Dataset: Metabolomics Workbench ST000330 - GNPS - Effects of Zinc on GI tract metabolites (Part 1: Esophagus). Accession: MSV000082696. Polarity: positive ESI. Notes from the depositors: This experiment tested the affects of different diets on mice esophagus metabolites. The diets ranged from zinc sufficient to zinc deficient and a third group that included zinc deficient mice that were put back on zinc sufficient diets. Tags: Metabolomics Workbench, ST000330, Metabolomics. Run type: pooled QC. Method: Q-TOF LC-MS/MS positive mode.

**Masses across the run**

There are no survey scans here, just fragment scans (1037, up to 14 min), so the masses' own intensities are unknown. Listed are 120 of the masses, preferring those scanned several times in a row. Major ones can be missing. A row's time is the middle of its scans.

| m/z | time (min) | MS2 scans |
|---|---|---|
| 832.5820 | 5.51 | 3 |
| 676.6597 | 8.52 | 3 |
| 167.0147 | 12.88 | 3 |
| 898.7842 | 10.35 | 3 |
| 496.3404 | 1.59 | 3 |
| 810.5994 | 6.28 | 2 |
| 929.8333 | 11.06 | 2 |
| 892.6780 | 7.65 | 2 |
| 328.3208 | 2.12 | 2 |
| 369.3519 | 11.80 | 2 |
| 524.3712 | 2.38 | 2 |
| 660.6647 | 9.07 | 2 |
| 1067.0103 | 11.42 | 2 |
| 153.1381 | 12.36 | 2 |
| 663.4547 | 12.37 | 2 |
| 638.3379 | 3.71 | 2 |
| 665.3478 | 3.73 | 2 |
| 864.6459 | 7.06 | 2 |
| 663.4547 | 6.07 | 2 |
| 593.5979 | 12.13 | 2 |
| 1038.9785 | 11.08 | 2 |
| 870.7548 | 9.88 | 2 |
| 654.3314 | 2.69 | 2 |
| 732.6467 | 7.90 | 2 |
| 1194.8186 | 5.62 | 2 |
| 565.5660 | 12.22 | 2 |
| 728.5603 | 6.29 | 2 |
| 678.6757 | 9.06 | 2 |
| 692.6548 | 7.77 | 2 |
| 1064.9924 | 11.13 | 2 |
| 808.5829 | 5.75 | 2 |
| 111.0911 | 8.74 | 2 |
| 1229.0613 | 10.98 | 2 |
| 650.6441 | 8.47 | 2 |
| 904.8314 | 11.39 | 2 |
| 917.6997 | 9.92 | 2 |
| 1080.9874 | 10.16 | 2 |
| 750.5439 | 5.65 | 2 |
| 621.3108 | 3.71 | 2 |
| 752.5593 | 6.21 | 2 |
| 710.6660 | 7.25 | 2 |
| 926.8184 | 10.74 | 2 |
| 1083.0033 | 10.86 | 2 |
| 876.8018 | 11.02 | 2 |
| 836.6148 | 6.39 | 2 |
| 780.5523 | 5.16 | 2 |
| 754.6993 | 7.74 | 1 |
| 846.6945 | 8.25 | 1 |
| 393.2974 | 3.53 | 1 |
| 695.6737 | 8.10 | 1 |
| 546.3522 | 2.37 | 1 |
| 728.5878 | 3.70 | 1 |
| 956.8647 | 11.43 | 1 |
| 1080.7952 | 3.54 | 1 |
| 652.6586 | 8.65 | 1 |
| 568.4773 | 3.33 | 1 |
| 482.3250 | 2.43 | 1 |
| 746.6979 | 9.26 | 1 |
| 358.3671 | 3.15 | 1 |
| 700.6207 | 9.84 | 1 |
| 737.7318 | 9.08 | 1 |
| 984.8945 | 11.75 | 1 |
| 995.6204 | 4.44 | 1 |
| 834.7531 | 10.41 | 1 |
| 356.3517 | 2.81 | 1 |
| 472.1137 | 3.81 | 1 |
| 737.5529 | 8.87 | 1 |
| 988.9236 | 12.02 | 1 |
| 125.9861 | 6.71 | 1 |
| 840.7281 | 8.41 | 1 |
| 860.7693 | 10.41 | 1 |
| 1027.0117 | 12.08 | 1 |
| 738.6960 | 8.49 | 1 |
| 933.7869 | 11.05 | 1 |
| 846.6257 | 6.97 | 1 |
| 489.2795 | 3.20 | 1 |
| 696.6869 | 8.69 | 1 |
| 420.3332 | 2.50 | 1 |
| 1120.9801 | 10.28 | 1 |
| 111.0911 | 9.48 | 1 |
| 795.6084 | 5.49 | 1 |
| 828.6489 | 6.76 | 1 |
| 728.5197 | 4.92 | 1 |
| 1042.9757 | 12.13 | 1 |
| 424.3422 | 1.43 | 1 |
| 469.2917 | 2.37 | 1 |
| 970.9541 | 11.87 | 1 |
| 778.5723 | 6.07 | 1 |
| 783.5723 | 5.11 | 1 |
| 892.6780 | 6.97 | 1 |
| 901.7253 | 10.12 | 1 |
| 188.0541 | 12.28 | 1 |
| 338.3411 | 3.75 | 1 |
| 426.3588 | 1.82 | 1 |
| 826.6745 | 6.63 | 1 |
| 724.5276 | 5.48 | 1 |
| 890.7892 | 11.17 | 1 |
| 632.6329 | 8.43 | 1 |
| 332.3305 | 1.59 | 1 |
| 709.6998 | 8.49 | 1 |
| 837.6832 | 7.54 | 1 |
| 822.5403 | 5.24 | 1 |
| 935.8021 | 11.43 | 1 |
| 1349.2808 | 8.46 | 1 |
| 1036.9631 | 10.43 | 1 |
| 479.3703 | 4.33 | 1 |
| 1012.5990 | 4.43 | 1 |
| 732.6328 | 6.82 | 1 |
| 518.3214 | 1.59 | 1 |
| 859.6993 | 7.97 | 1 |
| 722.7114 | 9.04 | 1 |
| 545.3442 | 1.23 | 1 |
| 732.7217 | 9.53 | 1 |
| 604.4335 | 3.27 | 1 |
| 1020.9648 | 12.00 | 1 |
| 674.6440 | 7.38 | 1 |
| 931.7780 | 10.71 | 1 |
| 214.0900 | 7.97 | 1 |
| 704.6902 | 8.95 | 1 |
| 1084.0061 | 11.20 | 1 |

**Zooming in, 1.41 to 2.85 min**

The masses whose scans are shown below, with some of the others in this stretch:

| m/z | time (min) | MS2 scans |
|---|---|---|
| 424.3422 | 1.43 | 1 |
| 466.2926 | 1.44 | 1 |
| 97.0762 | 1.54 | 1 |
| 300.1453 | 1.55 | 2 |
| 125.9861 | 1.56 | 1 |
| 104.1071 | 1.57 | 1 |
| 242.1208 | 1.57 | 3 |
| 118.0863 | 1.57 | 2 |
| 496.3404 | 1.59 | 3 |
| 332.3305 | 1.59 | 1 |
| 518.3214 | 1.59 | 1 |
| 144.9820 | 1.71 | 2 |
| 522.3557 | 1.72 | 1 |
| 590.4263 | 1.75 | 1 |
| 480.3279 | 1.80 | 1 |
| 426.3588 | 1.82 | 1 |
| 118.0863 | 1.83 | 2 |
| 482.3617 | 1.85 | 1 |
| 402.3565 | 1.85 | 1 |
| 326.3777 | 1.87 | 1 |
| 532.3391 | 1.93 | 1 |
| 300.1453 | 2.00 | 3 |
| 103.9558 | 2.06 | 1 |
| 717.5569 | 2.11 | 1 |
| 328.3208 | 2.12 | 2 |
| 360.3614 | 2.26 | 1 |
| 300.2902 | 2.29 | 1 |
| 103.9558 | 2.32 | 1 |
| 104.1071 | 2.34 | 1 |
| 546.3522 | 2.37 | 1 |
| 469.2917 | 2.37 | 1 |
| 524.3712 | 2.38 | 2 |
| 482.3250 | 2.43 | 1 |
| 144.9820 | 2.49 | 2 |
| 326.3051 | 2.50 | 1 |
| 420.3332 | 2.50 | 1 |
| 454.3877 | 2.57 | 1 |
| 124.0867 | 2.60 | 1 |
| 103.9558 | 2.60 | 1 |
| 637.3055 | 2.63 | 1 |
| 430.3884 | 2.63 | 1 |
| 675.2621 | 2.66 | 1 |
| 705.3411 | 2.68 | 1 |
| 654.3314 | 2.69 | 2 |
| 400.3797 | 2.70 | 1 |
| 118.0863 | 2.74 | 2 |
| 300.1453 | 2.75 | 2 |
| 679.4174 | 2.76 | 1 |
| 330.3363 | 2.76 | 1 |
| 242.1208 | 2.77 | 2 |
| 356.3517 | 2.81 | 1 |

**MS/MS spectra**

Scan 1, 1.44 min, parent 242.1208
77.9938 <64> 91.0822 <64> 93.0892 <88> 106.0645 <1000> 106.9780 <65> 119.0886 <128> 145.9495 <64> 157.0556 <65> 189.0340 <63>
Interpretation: Likely formula C12H19NO2S ([M+H]+, ion C12H20NO2S+). Class: Benzene and substituted derivatives.
Peaks:
- 106.0645: C7H8N+
- 119.0886: C6H15S+

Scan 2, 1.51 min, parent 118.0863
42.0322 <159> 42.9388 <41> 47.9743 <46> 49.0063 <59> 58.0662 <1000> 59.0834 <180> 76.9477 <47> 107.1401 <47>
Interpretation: Ion formula probably C5H12NO2+.

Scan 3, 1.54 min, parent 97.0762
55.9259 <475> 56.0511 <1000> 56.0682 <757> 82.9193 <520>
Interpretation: Ion formula probably C5H9N2+. Much of the strong signal is not assigned to this ion.

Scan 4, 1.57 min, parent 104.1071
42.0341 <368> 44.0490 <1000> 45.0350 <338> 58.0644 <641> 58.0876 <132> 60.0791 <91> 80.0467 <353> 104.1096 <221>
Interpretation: Likely Choline, C[N+](C)(C)CCO (C5H14NO, [M]+). Class: Organonitrogen compounds.
Peaks:
- 42.0341: C2H4N+
- 44.0490: C2H6N+
- 58.0644: C3H8N+ dimethyliminium
Ranked candidates for C5H14NO [M]+:
- 0.85 Choline, C[N+](C)(C)CCO
- 0.15 not listed

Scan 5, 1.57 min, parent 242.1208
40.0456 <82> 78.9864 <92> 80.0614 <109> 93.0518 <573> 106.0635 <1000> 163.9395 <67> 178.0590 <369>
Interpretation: Ion formula probably C12H20NO2S+. This scan alone may not settle the call. Much of the strong signal is not assigned to this ion.

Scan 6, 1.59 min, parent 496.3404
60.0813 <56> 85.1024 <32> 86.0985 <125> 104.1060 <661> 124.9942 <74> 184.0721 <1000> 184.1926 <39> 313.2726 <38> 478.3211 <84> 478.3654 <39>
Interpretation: Fragments are those of a lysophosphatidylcholine. Mass fits LPC 16:0, C24H50NO7P, as [M+H]+.
Peaks:
- 60.0813: C3H10N+
- 104.1060: C5H14NO+
- 184.0721: C5H15NO4P+

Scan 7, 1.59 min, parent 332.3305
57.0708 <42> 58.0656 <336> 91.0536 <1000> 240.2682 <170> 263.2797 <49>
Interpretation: [M]+ of C23H42N: Benzyl-dimethyl-tetradecylammonium, CCCCCCCCCCCCCC[N+](C)(C)Cc1ccccc1, or an isomer much like it. Class: Benzene and substituted derivatives.
Peaks:
- 58.0656: C3H8N+
- 91.0536: C7H7+
- 240.2682: C16H34N+

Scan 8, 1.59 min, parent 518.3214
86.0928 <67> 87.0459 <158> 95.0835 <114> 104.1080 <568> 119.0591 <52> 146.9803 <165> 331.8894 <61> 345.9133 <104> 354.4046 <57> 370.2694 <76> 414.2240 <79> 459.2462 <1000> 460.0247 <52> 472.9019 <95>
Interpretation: Appears at about the same time as scan 6, and the two masses fit one molecule, C24H50NO7P, as [M+H]+ there and [M+Na]+ here. A weak lead: LPC 16:0, C24H50NO7P, [M+Na]+. The call may need more than this one scan.
Peaks:
- 146.9803: C2H5NaO4P+
- 459.2462: C21H41NaO7P+

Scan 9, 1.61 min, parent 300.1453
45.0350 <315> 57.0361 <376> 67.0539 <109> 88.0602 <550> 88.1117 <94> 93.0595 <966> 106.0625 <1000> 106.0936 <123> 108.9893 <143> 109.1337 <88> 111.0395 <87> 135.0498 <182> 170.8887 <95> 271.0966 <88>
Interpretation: No confident formula. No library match.

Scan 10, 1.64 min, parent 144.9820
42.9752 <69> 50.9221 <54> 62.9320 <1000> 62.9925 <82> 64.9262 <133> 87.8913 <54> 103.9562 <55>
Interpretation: Reads as inorganic or metal-containing ion.

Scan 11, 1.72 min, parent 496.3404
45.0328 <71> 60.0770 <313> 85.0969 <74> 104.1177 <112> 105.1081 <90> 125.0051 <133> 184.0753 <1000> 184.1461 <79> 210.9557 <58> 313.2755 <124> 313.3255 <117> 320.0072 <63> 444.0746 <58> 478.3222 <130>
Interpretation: Composition C24H51NO7P+; not identified further. Class: Glycerophospholipids.
Peaks:
- 45.0328: C2H5O+
- 184.0753: C12H10NO+
- 313.2755: C22H35N+•

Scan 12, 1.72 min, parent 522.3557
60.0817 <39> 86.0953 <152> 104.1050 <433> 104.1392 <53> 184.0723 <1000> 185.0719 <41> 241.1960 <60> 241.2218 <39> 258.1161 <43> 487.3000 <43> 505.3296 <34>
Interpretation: [M+H]+ of LPC 18:1, C26H52NO7P (rule-based lipid annotation). Double-bond position and branching are not determined.
Peaks:
- 86.0953: C5H12N+
- 184.0723: C5H15NO4P+

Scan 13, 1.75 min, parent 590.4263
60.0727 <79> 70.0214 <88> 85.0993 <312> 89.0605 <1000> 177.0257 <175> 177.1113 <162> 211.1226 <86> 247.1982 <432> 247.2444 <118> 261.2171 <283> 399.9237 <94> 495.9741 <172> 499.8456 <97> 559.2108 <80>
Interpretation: Likely formula C31H56O9 ([M+NH4]+, ion C31H60NO9+).

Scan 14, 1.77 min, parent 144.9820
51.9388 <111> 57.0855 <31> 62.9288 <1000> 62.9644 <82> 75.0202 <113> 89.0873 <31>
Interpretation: Reads as inorganic or metal-containing ion.

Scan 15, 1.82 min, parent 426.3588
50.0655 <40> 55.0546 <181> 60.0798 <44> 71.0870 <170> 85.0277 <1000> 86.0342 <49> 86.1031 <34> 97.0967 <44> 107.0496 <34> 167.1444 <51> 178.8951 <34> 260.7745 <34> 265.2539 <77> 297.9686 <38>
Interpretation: Tentative formulas, best first: C25H48NO4+, score 0.10. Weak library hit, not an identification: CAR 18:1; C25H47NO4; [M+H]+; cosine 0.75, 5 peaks.

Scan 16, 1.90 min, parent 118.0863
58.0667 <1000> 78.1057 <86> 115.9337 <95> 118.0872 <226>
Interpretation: Composition C5H12NO2+; not identified further. Much of the strong signal is not assigned to this ion.

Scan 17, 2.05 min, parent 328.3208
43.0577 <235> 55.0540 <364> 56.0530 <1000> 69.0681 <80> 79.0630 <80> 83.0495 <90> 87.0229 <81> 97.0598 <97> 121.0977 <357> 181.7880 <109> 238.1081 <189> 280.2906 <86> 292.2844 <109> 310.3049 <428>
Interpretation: Ion formula probably C20H42NO2+. Much of the strong signal is not assigned to this ion.

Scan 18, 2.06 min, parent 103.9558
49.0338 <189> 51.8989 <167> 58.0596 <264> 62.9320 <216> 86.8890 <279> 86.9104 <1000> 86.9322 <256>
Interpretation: Reads as inorganic or metal-containing ion.

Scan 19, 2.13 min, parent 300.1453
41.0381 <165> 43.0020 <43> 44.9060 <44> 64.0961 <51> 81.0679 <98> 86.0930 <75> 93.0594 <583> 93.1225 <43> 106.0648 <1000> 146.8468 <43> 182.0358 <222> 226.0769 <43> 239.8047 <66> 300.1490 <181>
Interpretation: No confident formula. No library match.

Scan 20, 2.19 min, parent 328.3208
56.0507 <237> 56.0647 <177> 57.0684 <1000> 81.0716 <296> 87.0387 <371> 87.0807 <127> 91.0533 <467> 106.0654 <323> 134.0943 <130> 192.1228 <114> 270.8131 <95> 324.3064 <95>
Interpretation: Composition C20H42NO2+; not identified further.

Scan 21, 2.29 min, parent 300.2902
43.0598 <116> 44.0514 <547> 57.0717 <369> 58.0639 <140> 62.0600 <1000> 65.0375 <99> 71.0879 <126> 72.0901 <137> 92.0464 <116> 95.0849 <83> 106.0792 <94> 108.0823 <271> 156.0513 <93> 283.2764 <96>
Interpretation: [M+H]+ of NAE 16:0, C18H37NO2 (rule-based lipid annotation).
Peaks:
- 58.0639: C3H8N+
- 62.0600: C2H8NO+
- 65.0375: C5H5+
- 95.0849: C7H11+

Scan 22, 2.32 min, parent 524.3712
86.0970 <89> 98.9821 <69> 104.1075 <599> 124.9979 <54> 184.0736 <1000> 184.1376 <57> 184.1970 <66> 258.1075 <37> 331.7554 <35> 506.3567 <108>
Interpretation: Fragments are those of a lysophosphatidylcholine. Mass fits LPC 18:0, C26H54NO7P, as [M+H]+.
Peaks:
- 506.3567: C26H53NO6P+

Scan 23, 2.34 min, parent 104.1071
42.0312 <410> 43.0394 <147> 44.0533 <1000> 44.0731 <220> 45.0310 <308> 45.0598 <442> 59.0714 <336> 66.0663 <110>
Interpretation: Composition C5H14NO+; not identified further. Much of the strong signal is not assigned to this ion.

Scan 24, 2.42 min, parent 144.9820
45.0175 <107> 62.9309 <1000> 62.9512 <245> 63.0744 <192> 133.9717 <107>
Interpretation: Reads as inorganic or metal-containing ion.

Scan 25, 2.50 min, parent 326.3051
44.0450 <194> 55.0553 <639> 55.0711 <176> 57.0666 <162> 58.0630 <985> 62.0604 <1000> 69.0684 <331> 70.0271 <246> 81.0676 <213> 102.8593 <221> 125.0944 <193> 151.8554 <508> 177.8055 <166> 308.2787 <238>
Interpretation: N-acylethanolamine; NAE 18:1; C20H39NO2; [M+H]+.
Peaks:
- 62.0604: C2H8NO+

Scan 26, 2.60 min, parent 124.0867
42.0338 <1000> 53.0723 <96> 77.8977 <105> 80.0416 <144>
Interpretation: Likely formula C6H9N3 ([M+H]+, ion C6H10N3+).
Peaks:
- 42.0338: C2H4N+
Ranked candidates for C6H9N3 [M+H]+:
- 0.28 benzene-1,3,5-triamine, Nc1cc(N)cc(N)c1
- 0.72 not listed

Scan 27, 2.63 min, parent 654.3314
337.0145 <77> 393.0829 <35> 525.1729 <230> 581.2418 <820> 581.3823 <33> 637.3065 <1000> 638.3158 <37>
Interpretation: Ion formula probably C33H54NO8P2+. The call may need more than this one scan.

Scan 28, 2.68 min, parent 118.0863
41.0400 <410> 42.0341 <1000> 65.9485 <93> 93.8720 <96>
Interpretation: Composition C5H12NO2+; not identified further.
Peaks:
- 42.0341: C2H4N+

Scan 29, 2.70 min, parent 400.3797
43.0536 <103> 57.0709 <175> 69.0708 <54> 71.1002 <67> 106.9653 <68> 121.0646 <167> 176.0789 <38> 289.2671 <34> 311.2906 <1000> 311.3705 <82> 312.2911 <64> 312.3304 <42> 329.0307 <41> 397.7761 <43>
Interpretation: No confident formula. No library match.

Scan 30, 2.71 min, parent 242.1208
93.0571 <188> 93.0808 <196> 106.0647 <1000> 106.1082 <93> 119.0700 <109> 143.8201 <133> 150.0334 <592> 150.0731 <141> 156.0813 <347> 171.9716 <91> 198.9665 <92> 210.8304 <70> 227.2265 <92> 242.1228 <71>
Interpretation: No confident formula. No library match.

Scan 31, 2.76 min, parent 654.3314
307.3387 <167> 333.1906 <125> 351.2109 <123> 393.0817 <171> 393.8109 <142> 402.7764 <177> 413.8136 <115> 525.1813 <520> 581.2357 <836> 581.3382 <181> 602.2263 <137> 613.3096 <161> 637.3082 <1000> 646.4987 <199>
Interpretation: Ion formula probably C33H54NO8P2+. The call may need more than this one scan.

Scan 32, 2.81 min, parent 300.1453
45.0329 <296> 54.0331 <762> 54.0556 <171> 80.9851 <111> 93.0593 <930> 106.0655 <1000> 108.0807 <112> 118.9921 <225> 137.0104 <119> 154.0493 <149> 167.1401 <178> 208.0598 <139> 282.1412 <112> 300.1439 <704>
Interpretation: No confident formula. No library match.

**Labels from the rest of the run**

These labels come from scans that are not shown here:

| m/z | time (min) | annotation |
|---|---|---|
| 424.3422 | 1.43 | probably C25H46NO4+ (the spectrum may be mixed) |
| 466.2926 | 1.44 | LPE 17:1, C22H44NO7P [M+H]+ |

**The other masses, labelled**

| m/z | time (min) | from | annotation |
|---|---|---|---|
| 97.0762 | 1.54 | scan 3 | tentatively C5H9N2+ (the spectrum may be mixed) |
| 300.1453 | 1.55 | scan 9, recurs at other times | unknown (perhaps background, or a peak's tail) |
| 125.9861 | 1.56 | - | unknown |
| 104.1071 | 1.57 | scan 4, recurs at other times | likely Choline, C5H14NO [M]+ (perhaps background, or a peak's tail) |
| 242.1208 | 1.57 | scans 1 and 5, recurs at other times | probably C12H19NO2S [M+H]+ (perhaps background, or a peak's tail) |
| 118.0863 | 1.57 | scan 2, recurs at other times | tentatively C5H12NO2+ (perhaps background, or a peak's tail) |
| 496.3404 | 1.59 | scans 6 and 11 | LPC 16:0, C24H50NO7P [M+H]+ |
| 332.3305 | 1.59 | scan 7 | Benzyl-dimethyl-tetradecylammonium or an isomer, C23H42N [M]+, usually a lab contaminant |
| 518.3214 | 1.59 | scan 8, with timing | probably [M+Na]+ of the molecule that gives 496.3404 (LPC 16:0) |
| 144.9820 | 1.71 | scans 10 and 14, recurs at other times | probably an inorganic or metal-containing ion (perhaps background, or a peak's tail) |
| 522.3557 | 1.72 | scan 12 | LPC 18:1, C26H52NO7P [M+H]+ |
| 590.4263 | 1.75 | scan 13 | probably C31H56O9 [M+NH4]+ |
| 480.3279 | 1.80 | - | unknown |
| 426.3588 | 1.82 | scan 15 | unknown |
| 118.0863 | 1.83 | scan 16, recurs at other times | probably C5H12NO2+ (the spectrum may be mixed) (perhaps background, or a peak's tail) |
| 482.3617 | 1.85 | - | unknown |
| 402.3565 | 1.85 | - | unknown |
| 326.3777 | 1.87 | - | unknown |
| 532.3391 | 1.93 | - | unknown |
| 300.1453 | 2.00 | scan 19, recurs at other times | unknown (perhaps background, or a peak's tail) |
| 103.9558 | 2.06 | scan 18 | probably an inorganic or metal-containing ion |
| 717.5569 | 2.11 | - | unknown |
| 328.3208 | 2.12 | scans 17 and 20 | tentatively C20H42NO2+ (the spectrum may be mixed) |
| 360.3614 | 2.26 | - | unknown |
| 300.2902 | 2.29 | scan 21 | NAE 16:0, C18H37NO2 [M+H]+ |
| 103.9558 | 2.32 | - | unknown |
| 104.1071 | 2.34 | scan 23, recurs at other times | probably C5H14NO+ (the spectrum may be mixed) (perhaps background, or a peak's tail) |
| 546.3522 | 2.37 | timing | probably [M+Na]+ of the molecule that gives 524.3712 (LPC 18:0) |
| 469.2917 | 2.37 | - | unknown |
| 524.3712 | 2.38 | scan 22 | LPC 18:0, C26H54NO7P [M+H]+ |
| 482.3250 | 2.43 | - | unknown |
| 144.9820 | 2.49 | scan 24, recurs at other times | probably an inorganic or metal-containing ion (perhaps background, or a peak's tail) |
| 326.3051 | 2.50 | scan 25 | NAE 18:1, C20H39NO2 [M+H]+ |
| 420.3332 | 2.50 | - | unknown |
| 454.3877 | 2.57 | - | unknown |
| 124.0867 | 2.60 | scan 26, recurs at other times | probably C6H9N3 [M+H]+ (perhaps background, or a peak's tail) |
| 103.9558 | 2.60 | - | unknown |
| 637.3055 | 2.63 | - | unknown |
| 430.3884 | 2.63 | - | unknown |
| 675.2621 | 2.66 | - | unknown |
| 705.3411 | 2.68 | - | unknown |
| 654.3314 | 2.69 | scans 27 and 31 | tentatively C33H54NO8P2+ |
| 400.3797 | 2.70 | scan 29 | unknown |
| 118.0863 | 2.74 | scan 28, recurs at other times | C5H12NO2+ (perhaps background, or a peak's tail) |
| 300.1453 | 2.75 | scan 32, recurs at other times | unknown (perhaps background, or a peak's tail) |
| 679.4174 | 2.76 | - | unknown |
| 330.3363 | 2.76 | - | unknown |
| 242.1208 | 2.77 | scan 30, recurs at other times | unknown (perhaps background, or a peak's tail) |
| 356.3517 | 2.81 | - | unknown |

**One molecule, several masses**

- At 1.59 min, 2 masses probably come from one molecule, LPC 16:0 (C24H50NO7P): 496.3404 [M+H]+ and 518.3214 [M+Na]+.
- At 2.38 min, 2 masses probably come from one molecule, LPC 18:0 (C26H54NO7P): 524.3712 [M+H]+ and 546.3522 [M+Na]+.